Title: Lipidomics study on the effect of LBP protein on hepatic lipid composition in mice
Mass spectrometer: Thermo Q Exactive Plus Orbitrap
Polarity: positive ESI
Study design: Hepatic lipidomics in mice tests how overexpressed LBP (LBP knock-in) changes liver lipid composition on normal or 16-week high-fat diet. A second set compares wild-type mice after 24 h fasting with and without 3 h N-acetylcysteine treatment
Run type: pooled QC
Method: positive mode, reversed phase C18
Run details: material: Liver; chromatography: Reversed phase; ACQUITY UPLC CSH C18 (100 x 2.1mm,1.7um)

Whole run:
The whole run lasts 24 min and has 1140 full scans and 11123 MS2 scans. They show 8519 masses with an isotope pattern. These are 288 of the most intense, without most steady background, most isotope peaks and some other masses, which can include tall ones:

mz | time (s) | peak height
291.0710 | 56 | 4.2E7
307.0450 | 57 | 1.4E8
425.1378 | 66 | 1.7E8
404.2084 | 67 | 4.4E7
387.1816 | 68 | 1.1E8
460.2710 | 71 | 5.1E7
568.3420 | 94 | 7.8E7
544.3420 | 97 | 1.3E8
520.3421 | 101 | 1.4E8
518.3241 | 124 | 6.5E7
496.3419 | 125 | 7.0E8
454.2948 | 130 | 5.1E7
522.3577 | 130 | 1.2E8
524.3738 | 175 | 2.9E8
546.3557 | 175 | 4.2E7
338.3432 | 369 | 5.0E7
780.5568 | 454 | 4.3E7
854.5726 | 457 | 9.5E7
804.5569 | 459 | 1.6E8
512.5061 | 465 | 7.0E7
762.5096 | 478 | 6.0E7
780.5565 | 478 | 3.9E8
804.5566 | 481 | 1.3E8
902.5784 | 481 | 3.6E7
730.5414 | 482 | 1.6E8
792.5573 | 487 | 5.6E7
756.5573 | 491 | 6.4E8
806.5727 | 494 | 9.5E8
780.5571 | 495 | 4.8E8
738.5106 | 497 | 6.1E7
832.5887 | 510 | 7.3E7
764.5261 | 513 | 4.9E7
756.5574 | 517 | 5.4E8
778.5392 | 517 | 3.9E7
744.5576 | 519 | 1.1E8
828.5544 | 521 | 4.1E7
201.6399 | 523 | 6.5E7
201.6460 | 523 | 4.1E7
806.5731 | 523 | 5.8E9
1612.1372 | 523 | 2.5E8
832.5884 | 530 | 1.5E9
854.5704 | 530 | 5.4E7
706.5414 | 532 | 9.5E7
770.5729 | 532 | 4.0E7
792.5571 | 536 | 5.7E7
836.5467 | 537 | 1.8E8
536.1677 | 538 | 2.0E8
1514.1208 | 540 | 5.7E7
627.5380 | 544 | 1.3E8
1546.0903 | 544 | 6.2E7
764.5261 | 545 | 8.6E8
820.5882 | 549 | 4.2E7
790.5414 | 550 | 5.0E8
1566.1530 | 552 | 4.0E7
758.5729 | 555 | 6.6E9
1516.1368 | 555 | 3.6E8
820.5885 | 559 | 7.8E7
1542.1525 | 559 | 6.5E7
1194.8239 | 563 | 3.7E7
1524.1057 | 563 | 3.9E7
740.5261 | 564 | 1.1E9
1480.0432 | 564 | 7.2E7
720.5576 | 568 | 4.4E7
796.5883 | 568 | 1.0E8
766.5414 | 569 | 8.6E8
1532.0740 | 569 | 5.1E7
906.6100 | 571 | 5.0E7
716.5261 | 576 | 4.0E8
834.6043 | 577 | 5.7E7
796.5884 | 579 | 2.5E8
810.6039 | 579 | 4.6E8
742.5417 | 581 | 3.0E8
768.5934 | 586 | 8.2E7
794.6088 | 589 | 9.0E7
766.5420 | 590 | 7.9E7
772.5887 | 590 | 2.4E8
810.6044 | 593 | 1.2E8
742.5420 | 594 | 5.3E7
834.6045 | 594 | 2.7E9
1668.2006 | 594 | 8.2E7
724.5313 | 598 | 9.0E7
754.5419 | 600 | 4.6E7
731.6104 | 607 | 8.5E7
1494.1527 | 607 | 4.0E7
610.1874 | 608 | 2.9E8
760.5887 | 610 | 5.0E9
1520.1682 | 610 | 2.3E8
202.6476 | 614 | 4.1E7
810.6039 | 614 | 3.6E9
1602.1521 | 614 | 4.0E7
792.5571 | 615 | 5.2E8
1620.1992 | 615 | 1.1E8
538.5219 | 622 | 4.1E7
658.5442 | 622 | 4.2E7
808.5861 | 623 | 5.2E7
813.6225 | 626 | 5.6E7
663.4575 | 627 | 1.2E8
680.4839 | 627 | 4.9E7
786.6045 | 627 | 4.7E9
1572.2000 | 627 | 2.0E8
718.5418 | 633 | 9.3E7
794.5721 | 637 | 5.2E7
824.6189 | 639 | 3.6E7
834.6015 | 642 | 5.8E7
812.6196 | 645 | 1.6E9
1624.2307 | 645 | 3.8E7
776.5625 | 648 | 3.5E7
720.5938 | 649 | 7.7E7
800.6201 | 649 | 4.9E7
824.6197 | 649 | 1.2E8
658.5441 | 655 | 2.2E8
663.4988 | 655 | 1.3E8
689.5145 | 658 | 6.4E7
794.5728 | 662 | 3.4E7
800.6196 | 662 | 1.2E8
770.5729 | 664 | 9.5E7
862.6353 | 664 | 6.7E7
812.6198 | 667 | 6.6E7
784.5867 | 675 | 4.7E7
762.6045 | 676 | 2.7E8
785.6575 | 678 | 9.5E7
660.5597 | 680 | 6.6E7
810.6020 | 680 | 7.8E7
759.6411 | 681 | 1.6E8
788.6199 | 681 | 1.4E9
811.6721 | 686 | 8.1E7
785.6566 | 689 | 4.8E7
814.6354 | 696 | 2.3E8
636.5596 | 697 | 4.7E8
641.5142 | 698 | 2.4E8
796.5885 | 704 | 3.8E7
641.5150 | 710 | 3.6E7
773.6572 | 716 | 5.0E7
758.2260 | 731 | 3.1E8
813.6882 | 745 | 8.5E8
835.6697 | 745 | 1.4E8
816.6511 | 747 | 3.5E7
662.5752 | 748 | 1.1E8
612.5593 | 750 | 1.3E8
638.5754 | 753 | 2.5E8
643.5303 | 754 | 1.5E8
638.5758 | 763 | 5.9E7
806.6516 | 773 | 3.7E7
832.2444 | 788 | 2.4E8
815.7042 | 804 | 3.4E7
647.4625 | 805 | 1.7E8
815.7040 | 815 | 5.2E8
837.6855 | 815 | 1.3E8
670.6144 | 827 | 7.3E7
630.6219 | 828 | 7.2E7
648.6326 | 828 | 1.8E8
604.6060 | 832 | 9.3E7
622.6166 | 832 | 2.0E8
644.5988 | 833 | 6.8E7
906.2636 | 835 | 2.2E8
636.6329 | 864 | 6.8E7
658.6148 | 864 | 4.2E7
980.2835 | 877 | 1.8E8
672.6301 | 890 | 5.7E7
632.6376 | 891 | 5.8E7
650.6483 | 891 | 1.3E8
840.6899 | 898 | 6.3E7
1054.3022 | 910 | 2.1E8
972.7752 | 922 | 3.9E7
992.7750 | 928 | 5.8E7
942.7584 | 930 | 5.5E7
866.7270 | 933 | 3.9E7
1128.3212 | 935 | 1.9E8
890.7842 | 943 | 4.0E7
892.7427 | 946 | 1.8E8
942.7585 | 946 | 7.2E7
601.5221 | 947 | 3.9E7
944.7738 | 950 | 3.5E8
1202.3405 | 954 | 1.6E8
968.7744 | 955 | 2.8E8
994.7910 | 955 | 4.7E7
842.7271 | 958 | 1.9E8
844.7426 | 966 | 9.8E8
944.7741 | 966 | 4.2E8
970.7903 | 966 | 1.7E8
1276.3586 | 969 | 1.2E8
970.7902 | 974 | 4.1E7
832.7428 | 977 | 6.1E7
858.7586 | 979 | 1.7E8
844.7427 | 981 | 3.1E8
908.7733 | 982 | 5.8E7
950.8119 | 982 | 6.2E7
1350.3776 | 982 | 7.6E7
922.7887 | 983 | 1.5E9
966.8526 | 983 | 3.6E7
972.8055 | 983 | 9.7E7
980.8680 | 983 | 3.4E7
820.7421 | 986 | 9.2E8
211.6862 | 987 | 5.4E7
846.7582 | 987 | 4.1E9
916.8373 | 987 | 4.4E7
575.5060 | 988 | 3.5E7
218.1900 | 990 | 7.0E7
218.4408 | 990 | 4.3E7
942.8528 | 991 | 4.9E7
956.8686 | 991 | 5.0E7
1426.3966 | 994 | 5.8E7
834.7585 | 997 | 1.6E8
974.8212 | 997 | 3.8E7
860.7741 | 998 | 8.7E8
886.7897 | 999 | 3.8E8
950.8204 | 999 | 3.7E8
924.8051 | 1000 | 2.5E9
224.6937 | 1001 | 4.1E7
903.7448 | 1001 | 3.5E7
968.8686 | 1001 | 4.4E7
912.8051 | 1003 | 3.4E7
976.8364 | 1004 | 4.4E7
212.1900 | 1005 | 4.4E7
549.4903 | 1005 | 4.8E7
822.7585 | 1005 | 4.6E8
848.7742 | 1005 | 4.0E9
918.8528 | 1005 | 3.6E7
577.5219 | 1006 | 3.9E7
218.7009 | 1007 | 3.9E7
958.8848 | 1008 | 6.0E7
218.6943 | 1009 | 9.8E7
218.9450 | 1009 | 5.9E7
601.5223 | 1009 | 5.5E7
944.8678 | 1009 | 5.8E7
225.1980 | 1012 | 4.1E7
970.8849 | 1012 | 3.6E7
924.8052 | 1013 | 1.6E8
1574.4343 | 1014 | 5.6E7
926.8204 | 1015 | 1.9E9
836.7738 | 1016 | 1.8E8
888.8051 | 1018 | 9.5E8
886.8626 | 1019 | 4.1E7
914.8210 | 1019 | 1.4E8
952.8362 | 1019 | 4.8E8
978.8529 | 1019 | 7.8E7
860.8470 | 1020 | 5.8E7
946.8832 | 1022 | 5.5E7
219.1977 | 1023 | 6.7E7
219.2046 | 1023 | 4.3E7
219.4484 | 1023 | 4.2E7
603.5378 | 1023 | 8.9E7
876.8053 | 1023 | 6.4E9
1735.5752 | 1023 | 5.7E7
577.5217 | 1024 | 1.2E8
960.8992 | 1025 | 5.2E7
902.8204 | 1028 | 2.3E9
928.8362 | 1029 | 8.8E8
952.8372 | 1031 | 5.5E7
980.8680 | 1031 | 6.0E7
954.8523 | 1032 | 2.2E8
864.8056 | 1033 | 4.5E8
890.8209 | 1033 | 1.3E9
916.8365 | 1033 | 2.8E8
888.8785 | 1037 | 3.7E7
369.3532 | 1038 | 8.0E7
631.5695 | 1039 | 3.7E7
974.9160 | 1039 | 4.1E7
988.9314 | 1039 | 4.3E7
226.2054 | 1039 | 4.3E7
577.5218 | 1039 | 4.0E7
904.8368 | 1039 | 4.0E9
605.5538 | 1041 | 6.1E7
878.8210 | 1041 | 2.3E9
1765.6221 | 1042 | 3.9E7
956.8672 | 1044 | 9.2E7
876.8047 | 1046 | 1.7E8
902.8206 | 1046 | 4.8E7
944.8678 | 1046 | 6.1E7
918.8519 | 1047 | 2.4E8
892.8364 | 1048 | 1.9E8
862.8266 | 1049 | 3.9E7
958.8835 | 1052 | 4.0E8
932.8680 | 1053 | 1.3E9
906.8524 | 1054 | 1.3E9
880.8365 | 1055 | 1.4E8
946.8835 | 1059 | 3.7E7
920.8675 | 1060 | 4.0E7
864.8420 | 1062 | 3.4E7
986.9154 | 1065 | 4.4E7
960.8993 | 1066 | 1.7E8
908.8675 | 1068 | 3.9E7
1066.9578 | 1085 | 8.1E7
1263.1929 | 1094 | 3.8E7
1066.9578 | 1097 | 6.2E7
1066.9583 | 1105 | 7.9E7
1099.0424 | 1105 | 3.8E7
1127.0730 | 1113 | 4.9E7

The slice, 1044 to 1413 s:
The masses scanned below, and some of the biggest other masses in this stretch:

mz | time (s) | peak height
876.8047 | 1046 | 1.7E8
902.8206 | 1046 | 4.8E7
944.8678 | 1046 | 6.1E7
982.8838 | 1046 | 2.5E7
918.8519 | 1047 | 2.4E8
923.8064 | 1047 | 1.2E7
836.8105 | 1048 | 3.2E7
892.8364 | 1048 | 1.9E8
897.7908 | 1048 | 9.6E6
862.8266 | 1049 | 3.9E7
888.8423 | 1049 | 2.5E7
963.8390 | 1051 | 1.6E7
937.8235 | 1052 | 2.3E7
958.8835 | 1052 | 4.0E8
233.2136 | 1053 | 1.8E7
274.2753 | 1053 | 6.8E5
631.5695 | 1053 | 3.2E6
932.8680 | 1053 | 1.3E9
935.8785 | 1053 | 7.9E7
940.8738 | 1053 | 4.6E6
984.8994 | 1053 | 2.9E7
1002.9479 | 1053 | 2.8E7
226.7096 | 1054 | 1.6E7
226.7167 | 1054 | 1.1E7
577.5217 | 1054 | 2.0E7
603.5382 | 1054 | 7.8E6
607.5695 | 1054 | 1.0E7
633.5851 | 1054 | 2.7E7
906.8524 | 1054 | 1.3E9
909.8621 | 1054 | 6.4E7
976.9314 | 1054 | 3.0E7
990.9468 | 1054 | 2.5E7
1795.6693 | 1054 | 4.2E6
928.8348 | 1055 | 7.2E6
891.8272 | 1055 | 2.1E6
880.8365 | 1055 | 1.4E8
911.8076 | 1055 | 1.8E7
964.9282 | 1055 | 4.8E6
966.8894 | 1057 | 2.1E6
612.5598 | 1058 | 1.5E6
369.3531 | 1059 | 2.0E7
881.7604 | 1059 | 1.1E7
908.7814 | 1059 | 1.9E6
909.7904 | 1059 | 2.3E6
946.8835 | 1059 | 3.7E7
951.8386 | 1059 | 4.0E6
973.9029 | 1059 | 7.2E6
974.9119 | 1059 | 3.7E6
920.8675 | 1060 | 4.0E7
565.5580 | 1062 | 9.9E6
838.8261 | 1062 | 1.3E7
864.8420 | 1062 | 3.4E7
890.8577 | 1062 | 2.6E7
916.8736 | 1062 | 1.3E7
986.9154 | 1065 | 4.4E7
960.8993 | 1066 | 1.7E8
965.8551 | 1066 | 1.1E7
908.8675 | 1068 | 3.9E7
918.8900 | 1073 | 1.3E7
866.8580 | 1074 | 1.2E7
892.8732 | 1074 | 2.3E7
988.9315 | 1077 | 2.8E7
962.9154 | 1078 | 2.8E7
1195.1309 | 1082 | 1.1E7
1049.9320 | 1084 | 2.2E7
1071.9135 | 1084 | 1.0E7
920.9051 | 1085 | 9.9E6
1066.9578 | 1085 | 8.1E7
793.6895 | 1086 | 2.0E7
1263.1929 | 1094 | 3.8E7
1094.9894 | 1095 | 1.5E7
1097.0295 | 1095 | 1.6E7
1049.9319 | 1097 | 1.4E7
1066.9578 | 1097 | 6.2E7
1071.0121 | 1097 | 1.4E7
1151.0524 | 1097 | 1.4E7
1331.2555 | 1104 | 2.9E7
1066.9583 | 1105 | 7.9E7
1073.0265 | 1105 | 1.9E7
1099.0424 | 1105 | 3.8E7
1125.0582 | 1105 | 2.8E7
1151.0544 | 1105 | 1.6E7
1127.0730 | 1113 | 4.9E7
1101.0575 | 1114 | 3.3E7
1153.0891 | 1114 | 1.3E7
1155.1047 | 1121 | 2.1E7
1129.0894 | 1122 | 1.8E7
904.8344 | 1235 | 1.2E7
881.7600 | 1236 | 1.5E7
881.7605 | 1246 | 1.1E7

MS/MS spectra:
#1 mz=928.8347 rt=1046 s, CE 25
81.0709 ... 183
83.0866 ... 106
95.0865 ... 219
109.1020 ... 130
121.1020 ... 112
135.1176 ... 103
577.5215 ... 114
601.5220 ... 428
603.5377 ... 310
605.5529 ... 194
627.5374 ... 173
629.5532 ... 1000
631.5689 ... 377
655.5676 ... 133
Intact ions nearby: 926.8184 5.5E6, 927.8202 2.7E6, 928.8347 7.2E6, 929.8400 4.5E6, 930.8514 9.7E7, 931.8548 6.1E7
Level 3: TG 56:4 | C59H106O6 | [M+NH4]+. Only the total of carbons and double bonds is known.
Assigned peaks: 81.0709 = C6H9+; 83.0866 = C6H11+; 95.0865 = C7H11+; 109.1020 = C8H13+; 121.1020 = C9H13+; 135.1176 = C10H15+; 601.5220 = C39H69O4+; 603.5377 = C39H71O4+; 629.5532 = C41H73O4+; 631.5689 = C41H75O4+

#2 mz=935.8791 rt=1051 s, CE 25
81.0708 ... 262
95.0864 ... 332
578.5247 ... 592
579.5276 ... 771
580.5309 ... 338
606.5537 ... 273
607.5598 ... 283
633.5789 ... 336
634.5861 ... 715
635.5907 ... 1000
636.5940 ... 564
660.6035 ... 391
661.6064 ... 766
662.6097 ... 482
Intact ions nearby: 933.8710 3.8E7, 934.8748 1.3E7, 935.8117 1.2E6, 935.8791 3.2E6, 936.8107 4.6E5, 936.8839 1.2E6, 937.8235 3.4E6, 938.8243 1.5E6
The ion is C58H115N2O6+. This ion alone may not settle the call.
Assigned peaks: 81.0708 = C6H9+; 95.0864 = C7H11+; 661.6064 = C42H79NO4+•

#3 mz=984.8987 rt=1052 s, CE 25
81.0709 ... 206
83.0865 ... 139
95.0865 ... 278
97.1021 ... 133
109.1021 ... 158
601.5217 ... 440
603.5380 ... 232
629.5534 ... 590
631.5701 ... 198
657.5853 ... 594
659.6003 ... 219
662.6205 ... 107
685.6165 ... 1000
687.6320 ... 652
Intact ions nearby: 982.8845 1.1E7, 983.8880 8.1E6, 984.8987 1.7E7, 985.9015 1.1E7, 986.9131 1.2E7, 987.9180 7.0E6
Level 3: TG 60:4 | C63H114O6 | [M+NH4]+.
Assigned peaks: 81.0709 = C6H9+; 83.0865 = C6H11+; 95.0865 = C7H11+; 97.1021 = C7H13+; 109.1021 = C8H13+; 601.5217 = C39H69O4+; 603.5380 = C39H71O4+; 629.5534 = C41H73O4+; 631.5701 = C41H75O4+; 657.5853 = C43H77O4+; 659.6003 = C43H79O4+; 685.6165 = C45H81O4+; 687.6320 = C45H83O4+

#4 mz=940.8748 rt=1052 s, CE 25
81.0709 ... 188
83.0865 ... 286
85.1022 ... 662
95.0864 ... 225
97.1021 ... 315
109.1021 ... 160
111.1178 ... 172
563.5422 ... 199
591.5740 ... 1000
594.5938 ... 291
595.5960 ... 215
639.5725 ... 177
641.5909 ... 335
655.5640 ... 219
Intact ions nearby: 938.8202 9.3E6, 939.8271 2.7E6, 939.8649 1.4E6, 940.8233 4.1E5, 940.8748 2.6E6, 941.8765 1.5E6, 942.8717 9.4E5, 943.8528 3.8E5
Best ion formula, uncertain: C61H114NO5+.
Assigned peaks: 81.0709 = C6H9+; 83.0865 = C6H11+; 85.1022 = C6H13+; 95.0864 = C7H11+; 97.1021 = C7H13+; 109.1021 = C8H13+; 111.1178 = C8H15+; 563.5422 = C37H71O3+; 591.5740 = C39H75O3+; 641.5909 = C43H77O3+

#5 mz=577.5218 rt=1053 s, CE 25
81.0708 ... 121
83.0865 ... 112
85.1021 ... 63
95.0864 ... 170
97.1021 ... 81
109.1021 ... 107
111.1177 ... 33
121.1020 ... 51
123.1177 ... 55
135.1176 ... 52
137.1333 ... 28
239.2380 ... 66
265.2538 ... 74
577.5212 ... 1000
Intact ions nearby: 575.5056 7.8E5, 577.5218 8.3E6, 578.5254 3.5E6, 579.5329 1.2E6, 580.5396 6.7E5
The ion is C37H69O4+. Likely class: Glycerolipids.
Assigned peaks: 81.0708 = C6H9+; 83.0865 = C6H11+; 85.1021 = C6H13+; 95.0864 = C7H11+; 97.1021 = C7H13+; 109.1021 = C8H13+; 111.1177 = C8H15+; 121.1020 = C9H13+; 123.1177 = C9H15+; 135.1176 = C10H15+; 137.1333 = C10H17+; 265.2538 = C18H33O+; 577.5212 = C37H69O4+ precursor

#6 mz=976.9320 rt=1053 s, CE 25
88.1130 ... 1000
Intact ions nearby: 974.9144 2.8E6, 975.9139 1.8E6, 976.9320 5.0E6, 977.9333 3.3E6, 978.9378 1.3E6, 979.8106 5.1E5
Best ion formula, uncertain: C62H122NO6+. A better scan would help confirm this.

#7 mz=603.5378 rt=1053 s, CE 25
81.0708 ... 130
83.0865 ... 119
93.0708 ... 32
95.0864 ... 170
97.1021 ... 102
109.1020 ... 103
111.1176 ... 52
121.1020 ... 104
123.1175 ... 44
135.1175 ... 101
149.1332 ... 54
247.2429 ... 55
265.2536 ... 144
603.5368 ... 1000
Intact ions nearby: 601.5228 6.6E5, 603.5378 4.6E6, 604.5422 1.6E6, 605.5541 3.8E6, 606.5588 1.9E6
Ion C39H71O4+, likely [M+H-H2O]+ of C39H72O5; structure open. Likely class: Glycerolipids.
Assigned peaks: 81.0708 = C6H9+; 83.0865 = C6H11+; 93.0708 = C7H9+; 95.0864 = C7H11+; 97.1021 = C7H13+; 109.1020 = C8H13+; 111.1176 = C8H15+; 121.1020 = C9H13+; 123.1175 = C9H15+; 135.1175 = C10H15+; 149.1332 = C11H17+; 603.5368 = C39H71O4+ precursor

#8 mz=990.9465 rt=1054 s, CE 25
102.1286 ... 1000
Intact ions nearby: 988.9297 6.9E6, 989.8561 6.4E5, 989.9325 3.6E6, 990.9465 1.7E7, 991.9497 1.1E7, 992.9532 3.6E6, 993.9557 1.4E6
Best ion formula, uncertain: C63H124NO6+.

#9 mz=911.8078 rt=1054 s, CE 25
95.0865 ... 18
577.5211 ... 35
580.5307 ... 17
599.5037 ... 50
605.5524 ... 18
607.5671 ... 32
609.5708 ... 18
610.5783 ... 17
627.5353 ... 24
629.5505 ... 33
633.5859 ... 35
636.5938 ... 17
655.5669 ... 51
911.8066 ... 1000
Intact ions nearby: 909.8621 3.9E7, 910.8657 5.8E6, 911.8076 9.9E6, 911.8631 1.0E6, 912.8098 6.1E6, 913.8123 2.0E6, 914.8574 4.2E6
Best ion formula, uncertain: C57H108NaO6+.
Assigned peaks: 95.0865 = C7H11+; 577.5211 = C35H70NaO4+; 599.5037 = C37H68NaO4+; 605.5524 = C37H74NaO4+; 607.5671 = C37H76NaO4+; 627.5353 = C39H72NaO4+; 655.5669 = C41H76NaO4+; 911.8066 = C57H108NaO6+ precursor

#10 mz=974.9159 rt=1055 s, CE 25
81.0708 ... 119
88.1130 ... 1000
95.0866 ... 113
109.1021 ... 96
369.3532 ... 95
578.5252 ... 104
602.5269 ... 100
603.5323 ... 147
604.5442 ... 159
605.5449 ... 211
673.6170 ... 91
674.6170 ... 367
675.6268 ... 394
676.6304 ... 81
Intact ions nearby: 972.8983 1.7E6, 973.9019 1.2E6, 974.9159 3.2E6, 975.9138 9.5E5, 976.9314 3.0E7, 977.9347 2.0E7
The ion is C62H120NO6+. Likely class: Glycerolipids.
Assigned peaks: 81.0708 = C6H9+; 95.0866 = C7H11+; 109.1021 = C8H13+; 369.3532 = C27H45+; 605.5449 = C38H71NO4+•; 673.6170 = C44H81O4+

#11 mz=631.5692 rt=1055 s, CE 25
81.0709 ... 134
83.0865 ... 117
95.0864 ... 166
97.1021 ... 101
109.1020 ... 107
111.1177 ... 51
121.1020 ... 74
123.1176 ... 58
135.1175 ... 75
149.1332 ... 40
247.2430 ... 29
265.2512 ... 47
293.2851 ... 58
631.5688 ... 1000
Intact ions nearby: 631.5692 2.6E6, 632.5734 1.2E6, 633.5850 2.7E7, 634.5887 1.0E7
Appears at about the same time as scan 3, whose fragments include this mass, so it may be a piece broken off in the ion source. Without that clue: The ion is C41H75O4+. Likely class: Glycerolipids.
Assigned peaks: 81.0709 = C6H9+; 83.0865 = C6H11+; 95.0864 = C7H11+; 97.1021 = C7H13+; 109.1020 = C8H13+; 111.1177 = C8H15+; 121.1020 = C9H13+; 123.1176 = C9H15+; 135.1175 = C10H15+; 149.1332 = C11H17+; 631.5688 = C41H75O4+ precursor

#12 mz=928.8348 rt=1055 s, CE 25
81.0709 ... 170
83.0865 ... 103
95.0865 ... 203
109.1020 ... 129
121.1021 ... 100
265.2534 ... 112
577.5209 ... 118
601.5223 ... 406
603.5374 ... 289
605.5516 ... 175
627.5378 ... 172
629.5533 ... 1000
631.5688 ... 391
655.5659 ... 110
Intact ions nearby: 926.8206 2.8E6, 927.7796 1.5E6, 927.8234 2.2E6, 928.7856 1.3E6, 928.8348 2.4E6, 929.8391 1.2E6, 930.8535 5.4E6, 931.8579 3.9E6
Ion C59H110NO6+, likely [M+NH4]+ of C59H106O6; structure open. Likely class: Glycerolipids.
Assigned peaks: 81.0709 = C6H9+; 83.0865 = C6H11+; 95.0865 = C7H11+; 109.1020 = C8H13+; 121.1021 = C9H13+; 601.5223 = C39H69O4+; 603.5374 = C39H71O4+; 627.5378 = C41H71O4+; 629.5533 = C41H73O4+; 631.5688 = C41H75O4+

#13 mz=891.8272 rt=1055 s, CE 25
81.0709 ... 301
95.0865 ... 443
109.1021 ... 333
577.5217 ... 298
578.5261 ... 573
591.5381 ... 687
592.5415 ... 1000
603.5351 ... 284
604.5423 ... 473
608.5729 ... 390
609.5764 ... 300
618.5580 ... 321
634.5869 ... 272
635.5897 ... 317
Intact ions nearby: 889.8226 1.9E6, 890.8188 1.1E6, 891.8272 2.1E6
Best ion formula, uncertain: C56H108NO6+. What was isolated is the M+1 isotope of that ion.

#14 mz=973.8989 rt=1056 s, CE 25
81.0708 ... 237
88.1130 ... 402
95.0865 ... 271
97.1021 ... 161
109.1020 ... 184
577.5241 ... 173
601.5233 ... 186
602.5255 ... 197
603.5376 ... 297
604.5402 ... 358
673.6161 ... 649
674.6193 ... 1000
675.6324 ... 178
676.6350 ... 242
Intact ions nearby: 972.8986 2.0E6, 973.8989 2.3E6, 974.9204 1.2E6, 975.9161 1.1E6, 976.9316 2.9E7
The ion is C62H118NO6+. Likely class: Glycerolipids. What was isolated is the M+1 isotope of that ion.

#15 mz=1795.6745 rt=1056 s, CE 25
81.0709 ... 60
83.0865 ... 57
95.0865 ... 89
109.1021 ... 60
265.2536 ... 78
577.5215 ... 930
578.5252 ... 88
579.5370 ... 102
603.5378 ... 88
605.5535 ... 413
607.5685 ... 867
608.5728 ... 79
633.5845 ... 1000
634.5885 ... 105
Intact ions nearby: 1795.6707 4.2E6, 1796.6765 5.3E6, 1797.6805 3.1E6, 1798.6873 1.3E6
Best ion formula, uncertain: C114H220NO12+. This ion alone may not settle the call. Some main peaks are unassigned, so the spectrum may be mixed.

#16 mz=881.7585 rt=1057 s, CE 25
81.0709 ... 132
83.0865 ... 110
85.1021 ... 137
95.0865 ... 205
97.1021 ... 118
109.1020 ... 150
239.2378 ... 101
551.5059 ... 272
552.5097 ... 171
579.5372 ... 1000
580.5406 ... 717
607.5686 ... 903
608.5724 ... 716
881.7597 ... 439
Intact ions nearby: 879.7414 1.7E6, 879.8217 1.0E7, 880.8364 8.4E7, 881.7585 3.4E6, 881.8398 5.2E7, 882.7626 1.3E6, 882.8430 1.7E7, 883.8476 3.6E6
Ion C55H102NaO6+, likely [M+Na]+ of C55H102O6; structure open. Likely class: Glycerolipids. The spectrum may be mixed.
Assigned peaks: 81.0709 = C6H9+; 83.0865 = C6H11+; 85.1021 = C6H13+; 95.0865 = C7H11+; 97.1021 = C7H13+; 109.1020 = C8H13+; 607.5686 = C37H76NaO4+; 881.7597 = C55H102NaO6+ precursor

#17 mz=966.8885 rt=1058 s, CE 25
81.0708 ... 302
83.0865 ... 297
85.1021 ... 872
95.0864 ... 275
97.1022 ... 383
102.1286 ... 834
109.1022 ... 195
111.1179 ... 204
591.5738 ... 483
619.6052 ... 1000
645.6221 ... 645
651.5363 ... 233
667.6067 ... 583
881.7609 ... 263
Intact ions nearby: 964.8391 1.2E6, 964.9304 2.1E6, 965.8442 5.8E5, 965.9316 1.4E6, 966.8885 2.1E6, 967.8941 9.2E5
Best ion formula, uncertain: C61H117NNaO5+. This ion alone may not settle the call.
Assigned peaks: 81.0708 = C6H9+; 83.0865 = C6H11+; 85.1021 = C6H13+; 95.0864 = C7H11+; 97.1022 = C7H13+; 102.1286 = C6H16N+; 109.1022 = C8H13+; 111.1179 = C8H15+; 667.6067 = C43H80NaO3+

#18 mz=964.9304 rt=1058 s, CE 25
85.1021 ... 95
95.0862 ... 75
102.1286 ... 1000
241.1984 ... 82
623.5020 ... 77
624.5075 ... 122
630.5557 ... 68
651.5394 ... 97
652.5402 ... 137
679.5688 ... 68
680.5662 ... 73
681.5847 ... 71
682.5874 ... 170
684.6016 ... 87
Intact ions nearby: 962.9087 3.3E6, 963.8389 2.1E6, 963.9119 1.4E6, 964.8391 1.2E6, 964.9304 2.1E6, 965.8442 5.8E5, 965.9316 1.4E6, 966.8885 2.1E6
Best ion formula, uncertain: C61H122NO6+. Likely class: Glycerolipids.
Assigned peaks: 85.1021 = C6H13+; 95.0862 = C7H11+

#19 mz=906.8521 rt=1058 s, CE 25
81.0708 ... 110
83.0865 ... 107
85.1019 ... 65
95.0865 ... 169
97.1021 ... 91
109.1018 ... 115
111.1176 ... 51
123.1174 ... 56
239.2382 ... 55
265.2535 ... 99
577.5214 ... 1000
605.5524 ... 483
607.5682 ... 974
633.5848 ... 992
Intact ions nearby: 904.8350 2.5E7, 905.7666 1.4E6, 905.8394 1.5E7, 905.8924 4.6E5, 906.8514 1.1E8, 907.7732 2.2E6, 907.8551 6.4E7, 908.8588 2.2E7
Lipid: TG 54:1 (C57H108O6, [M+NH4]+).
Assigned peaks: 81.0708 = C6H9+; 83.0865 = C6H11+; 85.1019 = C6H13+; 95.0865 = C7H11+; 97.1021 = C7H13+; 109.1018 = C8H13+; 111.1176 = C8H15+; 123.1174 = C9H15+; 239.2382 = C16H31O+; 633.5848 = C41H77O4+

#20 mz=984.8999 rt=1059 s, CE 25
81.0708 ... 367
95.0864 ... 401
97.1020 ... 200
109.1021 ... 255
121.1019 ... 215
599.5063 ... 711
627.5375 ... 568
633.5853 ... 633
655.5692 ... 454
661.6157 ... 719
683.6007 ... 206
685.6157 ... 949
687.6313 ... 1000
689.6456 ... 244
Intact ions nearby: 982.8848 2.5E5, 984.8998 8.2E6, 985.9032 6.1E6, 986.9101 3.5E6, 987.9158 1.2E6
Level 3: TG 60:4 | C63H114O6 | [M+NH4]+.
Assigned peaks: 81.0708 = C6H9+; 95.0864 = C7H11+; 97.1020 = C7H13+; 109.1021 = C8H13+; 121.1019 = C9H13+; 599.5063 = C39H67O4+; 627.5375 = C41H71O4+; 633.5853 = C41H77O4+; 655.5692 = C43H75O4+; 683.6007 = C45H79O4+

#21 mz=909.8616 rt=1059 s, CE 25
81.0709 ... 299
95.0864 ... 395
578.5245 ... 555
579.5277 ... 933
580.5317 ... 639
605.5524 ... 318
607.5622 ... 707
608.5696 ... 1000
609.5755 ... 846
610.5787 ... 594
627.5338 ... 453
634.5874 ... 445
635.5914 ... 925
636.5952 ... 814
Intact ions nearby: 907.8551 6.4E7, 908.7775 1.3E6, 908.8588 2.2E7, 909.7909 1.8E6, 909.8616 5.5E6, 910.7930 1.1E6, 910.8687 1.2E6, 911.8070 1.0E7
The ion is C56H113N2O6+. This ion alone may not settle the call.
Assigned peaks: 81.0709 = C6H9+; 95.0864 = C7H11+; 605.5524 = C34H73N2O6+; 627.5338 = C36H71N2O6+

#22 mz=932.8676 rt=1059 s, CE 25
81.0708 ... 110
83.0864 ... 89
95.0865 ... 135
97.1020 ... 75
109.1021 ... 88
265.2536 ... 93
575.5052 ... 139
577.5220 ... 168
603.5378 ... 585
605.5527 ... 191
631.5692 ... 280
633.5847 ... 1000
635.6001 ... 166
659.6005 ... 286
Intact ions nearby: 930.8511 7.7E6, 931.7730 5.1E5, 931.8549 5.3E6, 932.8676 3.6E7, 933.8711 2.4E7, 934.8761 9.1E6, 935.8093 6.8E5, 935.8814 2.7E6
Level 3: TG 56:2 | C59H110O6 | [M+NH4]+.
Assigned peaks: 81.0708 = C6H9+; 83.0864 = C6H11+; 95.0865 = C7H11+; 97.1020 = C7H13+; 109.1021 = C8H13+; 577.5220 = C37H69O4+; 603.5378 = C39H71O4+; 631.5692 = C41H75O4+; 633.5847 = C41H77O4+; 635.6001 = C41H79O4+; 659.6005 = C43H79O4+

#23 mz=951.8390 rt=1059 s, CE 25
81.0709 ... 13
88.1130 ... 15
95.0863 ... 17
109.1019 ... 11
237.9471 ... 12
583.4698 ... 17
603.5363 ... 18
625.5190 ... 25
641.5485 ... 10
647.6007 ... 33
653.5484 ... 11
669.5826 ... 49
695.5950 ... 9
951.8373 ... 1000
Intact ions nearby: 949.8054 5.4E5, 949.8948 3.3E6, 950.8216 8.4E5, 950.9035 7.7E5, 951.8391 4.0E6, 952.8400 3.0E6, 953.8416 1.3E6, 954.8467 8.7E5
Fragments with one fitting formula: 109.1019 C8H13+, 95.0863 C7H11+, 88.1130 C5H14N+, 81.0709 C6H9+. No formula scored well. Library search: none.

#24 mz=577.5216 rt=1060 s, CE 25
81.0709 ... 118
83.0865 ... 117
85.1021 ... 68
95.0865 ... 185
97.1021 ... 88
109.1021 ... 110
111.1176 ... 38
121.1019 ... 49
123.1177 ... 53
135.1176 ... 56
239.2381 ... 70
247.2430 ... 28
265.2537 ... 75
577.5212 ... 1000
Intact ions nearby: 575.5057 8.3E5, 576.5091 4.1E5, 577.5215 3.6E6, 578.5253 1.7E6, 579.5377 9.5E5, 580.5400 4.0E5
The ion is C37H69O4+. Likely class: Glycerolipids.
Assigned peaks: 81.0709 = C6H9+; 83.0865 = C6H11+; 85.1021 = C6H13+; 95.0865 = C7H11+; 97.1021 = C7H13+; 109.1021 = C8H13+; 111.1176 = C8H15+; 121.1019 = C9H13+; 123.1177 = C9H15+; 135.1176 = C10H15+; 239.2381 = C16H31O+; 577.5212 = C37H69O4+ precursor

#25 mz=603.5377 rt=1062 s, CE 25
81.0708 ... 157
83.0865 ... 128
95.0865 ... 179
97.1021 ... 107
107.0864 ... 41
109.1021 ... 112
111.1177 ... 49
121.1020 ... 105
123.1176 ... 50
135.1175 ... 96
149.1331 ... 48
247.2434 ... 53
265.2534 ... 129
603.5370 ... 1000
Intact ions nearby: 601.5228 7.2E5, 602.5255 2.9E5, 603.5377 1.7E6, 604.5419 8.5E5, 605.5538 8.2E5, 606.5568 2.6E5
Ion C39H71O4+, likely [M+H-H2O]+ of C39H72O5; structure open. Likely class: Glycerolipids.
Assigned peaks: 81.0708 = C6H9+; 83.0865 = C6H11+; 95.0865 = C7H11+; 97.1021 = C7H13+; 107.0864 = C8H11+; 109.1021 = C8H13+; 111.1177 = C8H15+; 121.1020 = C9H13+; 123.1176 = C9H15+; 135.1175 = C10H15+; 149.1331 = C11H17+; 247.2434 = C18H31+; 603.5370 = C39H71O4+ precursor

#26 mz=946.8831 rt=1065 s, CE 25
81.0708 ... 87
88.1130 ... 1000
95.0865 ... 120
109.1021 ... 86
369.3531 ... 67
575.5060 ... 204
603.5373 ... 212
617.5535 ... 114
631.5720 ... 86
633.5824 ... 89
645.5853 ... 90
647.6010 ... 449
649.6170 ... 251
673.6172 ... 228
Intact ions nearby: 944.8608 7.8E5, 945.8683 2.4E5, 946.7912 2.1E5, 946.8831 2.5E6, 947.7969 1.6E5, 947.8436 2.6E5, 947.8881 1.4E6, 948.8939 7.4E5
The ion is C60H116NO6+.
Assigned peaks: 81.0708 = C6H9+; 95.0865 = C7H11+; 109.1021 = C8H13+; 575.5060 = C37H67O4+; 603.5373 = C39H71O4+; 617.5535 = C40H73O4+; 631.5720 = C41H75O4+; 645.5853 = C42H77O4+; 647.6010 = C42H79O4+; 649.6170 = C42H81O4+; 673.6172 = C44H81O4+

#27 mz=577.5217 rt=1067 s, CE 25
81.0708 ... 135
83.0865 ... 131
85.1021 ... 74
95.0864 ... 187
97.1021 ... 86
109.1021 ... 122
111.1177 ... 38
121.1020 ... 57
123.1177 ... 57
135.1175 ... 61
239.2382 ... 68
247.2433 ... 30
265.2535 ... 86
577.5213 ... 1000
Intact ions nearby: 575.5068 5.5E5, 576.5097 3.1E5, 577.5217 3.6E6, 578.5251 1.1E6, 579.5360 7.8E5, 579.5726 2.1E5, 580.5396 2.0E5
The ion is C37H69O4+. Likely class: Glycerolipids.
Assigned peaks: 81.0708 = C6H9+; 83.0865 = C6H11+; 85.1021 = C6H13+; 95.0864 = C7H11+; 97.1021 = C7H13+; 109.1021 = C8H13+; 111.1177 = C8H15+; 121.1020 = C9H13+; 123.1177 = C9H15+; 135.1175 = C10H15+; 239.2382 = C16H31O+; 247.2433 = C18H31+; 577.5213 = C37H69O4+ precursor

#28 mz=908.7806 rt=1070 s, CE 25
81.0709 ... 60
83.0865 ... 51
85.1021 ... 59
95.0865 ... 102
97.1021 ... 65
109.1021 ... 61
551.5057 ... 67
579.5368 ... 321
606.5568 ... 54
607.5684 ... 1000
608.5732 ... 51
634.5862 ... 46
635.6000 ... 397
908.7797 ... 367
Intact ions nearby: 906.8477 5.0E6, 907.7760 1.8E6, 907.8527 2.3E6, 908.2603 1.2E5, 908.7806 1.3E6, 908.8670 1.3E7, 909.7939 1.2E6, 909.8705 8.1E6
Best ion formula, uncertain: C57H104NaO6+. The spectrum may be mixed.

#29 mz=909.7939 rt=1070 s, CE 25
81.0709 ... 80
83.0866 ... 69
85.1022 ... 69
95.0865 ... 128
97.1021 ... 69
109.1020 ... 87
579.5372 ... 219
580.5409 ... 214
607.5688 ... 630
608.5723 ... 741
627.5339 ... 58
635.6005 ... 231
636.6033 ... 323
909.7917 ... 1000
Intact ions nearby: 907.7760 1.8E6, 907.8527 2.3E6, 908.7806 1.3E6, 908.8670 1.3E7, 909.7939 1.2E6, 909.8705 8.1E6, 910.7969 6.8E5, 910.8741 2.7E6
Fragments with one fitting formula: 109.1020 C8H13+, 97.1021 C7H13+, 95.0865 C7H11+, 85.1022 C6H13+, 83.0866 C6H11+, 81.0709 C6H9+. No formula scored well. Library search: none. The spectrum may be mixed.

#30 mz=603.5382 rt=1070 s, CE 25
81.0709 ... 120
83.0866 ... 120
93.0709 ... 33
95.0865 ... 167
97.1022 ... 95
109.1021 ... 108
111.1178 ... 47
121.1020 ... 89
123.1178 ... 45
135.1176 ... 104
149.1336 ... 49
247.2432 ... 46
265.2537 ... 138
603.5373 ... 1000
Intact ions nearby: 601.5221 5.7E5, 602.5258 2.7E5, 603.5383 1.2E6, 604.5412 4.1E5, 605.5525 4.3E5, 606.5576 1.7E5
Ion C39H71O4+, likely [M+H-H2O]+ of C39H72O5; structure open. Likely class: Glycerolipids.
Assigned peaks: 81.0709 = C6H9+; 83.0866 = C6H11+; 93.0709 = C7H9+; 95.0865 = C7H11+; 97.1022 = C7H13+; 109.1021 = C8H13+; 111.1178 = C8H15+; 121.1020 = C9H13+; 123.1178 = C9H15+; 135.1176 = C10H15+; 149.1336 = C11H17+; 247.2432 = C18H31+; 603.5373 = C39H71O4+ precursor

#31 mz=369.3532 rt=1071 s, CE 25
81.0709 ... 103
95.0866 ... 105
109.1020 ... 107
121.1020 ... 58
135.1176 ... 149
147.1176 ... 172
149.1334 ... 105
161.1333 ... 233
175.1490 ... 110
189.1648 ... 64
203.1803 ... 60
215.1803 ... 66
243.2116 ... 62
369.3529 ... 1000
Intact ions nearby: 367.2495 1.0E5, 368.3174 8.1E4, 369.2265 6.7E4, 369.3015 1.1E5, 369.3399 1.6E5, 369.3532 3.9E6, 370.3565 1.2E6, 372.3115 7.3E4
The ion is C27H45+. Likely class: Steroids and steroid derivatives.
Assigned peaks: 81.0709 = C6H9+; 95.0866 = C7H11+; 109.1020 = C8H13+; 121.1020 = C9H13+; 135.1176 = C10H15+; 147.1176 = C11H15+; 149.1334 = C11H17+; 161.1333 = C12H17+; 175.1490 = C13H19+; 189.1648 = C14H21+; 203.1803 = C15H23+; 215.1803 = C16H23+; 369.3529 = C27H45+ precursor

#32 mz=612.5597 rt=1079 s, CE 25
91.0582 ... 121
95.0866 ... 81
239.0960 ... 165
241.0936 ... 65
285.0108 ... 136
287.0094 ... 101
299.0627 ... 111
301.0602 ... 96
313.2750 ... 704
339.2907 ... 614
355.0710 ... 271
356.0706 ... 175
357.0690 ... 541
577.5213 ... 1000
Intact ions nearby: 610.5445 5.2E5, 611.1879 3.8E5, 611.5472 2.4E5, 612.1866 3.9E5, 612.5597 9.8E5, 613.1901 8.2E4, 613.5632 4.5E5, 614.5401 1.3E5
Level 3: DG 16:0_18:1 | C37H70O5 | [M+NH4]+.
Assigned peaks: 95.0866 = C7H11+

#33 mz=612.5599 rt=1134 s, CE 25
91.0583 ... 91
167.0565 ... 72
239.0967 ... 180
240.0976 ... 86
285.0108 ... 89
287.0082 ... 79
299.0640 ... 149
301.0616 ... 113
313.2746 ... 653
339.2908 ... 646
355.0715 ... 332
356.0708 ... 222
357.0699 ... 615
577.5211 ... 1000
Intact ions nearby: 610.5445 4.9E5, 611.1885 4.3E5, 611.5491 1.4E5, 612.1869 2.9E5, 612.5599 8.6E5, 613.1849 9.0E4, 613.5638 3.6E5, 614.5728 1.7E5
[M+NH4]+ of DG 16:0_18:1, C37H70O5 (rule-based lipid annotation).

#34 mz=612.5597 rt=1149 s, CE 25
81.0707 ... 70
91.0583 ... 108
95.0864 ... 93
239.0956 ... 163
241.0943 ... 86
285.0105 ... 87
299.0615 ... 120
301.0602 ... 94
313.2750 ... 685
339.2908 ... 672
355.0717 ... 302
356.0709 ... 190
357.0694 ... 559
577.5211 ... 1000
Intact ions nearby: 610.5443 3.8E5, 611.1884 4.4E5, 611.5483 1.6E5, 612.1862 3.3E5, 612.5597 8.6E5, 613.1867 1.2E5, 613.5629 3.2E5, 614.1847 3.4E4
diacylglycerol; DG 16:0_18:1; C37H70O5; [M+NH4]+. Double-bond positions are not determined.
Assigned peaks: 81.0707 = C6H9+; 95.0864 = C7H11+

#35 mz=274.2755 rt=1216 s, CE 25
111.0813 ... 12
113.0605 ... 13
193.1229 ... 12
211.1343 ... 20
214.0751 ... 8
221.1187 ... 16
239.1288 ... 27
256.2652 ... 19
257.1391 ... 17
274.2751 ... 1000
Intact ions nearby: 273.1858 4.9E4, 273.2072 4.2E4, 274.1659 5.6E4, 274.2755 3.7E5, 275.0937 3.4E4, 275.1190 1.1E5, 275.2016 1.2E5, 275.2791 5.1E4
Best ion formula, uncertain: C16H36NO2+.

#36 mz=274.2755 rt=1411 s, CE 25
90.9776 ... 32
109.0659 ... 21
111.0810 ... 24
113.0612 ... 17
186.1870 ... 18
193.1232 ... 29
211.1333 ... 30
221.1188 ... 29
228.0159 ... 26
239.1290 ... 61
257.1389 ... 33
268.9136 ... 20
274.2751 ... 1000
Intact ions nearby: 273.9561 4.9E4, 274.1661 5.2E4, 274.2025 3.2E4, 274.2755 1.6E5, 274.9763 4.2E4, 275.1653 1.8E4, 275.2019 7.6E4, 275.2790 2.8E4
Best ion formula, uncertain: C16H36NO2+.

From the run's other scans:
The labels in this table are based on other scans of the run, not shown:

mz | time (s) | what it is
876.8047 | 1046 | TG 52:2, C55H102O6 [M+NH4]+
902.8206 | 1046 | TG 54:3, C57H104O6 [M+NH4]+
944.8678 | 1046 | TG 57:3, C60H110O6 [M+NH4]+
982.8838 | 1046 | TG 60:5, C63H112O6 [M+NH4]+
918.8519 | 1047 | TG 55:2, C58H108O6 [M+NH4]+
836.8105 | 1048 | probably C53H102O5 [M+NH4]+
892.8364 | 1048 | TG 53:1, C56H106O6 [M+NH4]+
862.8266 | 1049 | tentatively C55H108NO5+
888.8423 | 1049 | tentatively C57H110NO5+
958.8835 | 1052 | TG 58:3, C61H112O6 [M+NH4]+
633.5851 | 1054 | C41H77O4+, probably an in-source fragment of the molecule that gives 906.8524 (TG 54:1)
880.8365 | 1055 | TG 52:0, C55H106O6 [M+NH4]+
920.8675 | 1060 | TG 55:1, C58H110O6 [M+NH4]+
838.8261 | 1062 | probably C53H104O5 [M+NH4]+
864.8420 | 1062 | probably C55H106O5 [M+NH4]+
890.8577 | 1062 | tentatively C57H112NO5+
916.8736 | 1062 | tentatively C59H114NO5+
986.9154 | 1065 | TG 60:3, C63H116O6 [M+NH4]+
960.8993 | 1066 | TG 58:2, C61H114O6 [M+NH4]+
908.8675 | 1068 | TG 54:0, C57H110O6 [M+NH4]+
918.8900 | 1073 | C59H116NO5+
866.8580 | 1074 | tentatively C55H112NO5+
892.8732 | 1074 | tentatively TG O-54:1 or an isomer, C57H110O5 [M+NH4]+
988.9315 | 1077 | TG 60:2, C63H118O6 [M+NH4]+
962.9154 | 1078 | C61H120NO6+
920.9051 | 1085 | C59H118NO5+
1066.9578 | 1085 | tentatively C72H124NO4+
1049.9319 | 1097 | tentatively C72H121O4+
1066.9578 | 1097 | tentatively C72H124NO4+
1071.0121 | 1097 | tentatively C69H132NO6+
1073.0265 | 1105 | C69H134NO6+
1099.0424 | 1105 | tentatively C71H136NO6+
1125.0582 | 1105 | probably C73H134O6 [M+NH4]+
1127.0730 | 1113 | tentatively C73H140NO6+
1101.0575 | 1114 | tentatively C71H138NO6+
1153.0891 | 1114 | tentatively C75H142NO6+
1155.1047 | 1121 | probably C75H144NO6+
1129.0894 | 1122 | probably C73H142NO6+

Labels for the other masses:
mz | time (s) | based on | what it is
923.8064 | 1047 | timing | probably [M+Na]+ of the molecule that gives 918.8519 (TG 55:2)
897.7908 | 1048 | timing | probably [M+Na]+ of the molecule that gives 892.8364 (TG 53:1)
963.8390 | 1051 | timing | probably [M+Na]+ of the molecule that gives 958.8835 (TG 58:3)
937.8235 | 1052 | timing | probably [M+Na]+ of the molecule that gives 932.8680 (TG 56:2)
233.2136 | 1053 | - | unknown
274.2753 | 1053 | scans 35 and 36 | tentatively C16H36NO2+
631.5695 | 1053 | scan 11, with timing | C41H75O4+, probably an in-source fragment of the molecule that gives 932.8680 (TG 56:2)
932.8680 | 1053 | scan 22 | TG 56:2, C59H110O6 [M+NH4]+
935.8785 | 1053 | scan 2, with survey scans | probably an isotope peak of 932.8680, and not the ion that its scan alone suggests
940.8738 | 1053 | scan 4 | tentatively C61H114NO5+
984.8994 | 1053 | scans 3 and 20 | TG 60:4, C63H114O6 [M+NH4]+
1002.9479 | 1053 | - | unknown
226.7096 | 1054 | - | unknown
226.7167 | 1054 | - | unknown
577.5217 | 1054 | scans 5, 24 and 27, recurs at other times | C37H69O4+ (perhaps background, or a peak's tail)
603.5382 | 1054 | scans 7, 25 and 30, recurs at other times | probably C39H72O5 [M+H-H2O]+ (perhaps background, or a peak's tail)
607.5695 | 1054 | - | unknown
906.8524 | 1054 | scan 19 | TG 54:1, C57H108O6 [M+NH4]+
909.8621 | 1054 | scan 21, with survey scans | probably an isotope peak of 906.8524, and not the ion that its scan alone suggests
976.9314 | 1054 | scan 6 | tentatively C62H122NO6+
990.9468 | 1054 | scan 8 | tentatively C63H124NO6+
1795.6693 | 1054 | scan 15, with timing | probably [2M+NH4]+ of the molecule that gives 906.8524 (TG 54:1)
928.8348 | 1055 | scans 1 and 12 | TG 56:4, C59H106O6 [M+NH4]+
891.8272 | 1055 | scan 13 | perhaps an isotope peak of C56H108NO6+
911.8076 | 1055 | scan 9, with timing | probably [M+Na]+ of the molecule that gives 906.8524 (TG 54:1)
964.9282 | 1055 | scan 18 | tentatively C61H122NO6+
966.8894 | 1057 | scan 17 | tentatively C61H117NNaO5+
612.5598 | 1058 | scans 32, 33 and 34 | DG 16:0_18:1, C37H70O5 [M+NH4]+
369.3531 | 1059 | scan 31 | C27H45+
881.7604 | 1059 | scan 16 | probably C55H102O6 [M+Na]+ (the spectrum may be mixed)
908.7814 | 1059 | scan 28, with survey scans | probably an isotope peak of 907.7794
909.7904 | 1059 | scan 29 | unknown
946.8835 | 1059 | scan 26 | C60H116NO6+
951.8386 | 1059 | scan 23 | unknown
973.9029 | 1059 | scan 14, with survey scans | probably an isotope peak of 972.8995
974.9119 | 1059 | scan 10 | C62H120NO6+
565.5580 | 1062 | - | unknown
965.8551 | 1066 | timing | probably [M+Na]+ of the molecule that gives 960.8993 (TG 58:2)
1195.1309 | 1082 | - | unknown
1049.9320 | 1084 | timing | probably [M+H]+ of the molecule that gives 1066.9578 (tentatively C72H120O4)
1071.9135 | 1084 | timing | probably [M+Na]+ of the molecule that gives 1066.9578 (tentatively C72H120O4)
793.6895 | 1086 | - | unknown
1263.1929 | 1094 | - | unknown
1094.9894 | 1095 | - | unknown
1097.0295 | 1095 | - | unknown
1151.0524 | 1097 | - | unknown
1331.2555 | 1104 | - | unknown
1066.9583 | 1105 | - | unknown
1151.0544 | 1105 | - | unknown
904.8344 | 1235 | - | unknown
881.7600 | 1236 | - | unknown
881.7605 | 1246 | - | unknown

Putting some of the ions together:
- At 1047 s, 2 masses probably come from one molecule, TG 55:2 (C58H108O6): 918.8519 [M+NH4]+ and 923.8064 [M+Na]+.
- At 1048 s, 2 masses probably come from one molecule, TG 53:1 (C56H106O6): 892.8364 [M+NH4]+ and 897.7908 [M+Na]+.
- At 1052 s, 2 masses probably come from one molecule, TG 58:3 (C61H112O6): 958.8835 [M+NH4]+ and 963.8390 [M+Na]+.
- At 1053 s, 3 masses probably come from one molecule, TG 56:2 (C59H110O6): 932.8680 [M+NH4]+, 937.8235 [M+Na]+ and 631.5695 fragment.
- At 1054 s, 4 masses probably come from one molecule, TG 54:1 (C57H108O6): 906.8524 [M+NH4]+, 911.8076 [M+Na]+, 1795.6693 [2M+NH4]+ and 633.5851 fragment.
- At 1066 s, 2 masses probably come from one molecule, TG 58:2 (C61H114O6): 960.8993 [M+NH4]+ and 965.8551 [M+Na]+.
- At 1085 s, 3 masses probably come from one molecule, C72H120O4: 1066.9578 [M+NH4]+, 1049.9320 [M+H]+ and 1071.9135 [M+Na]+.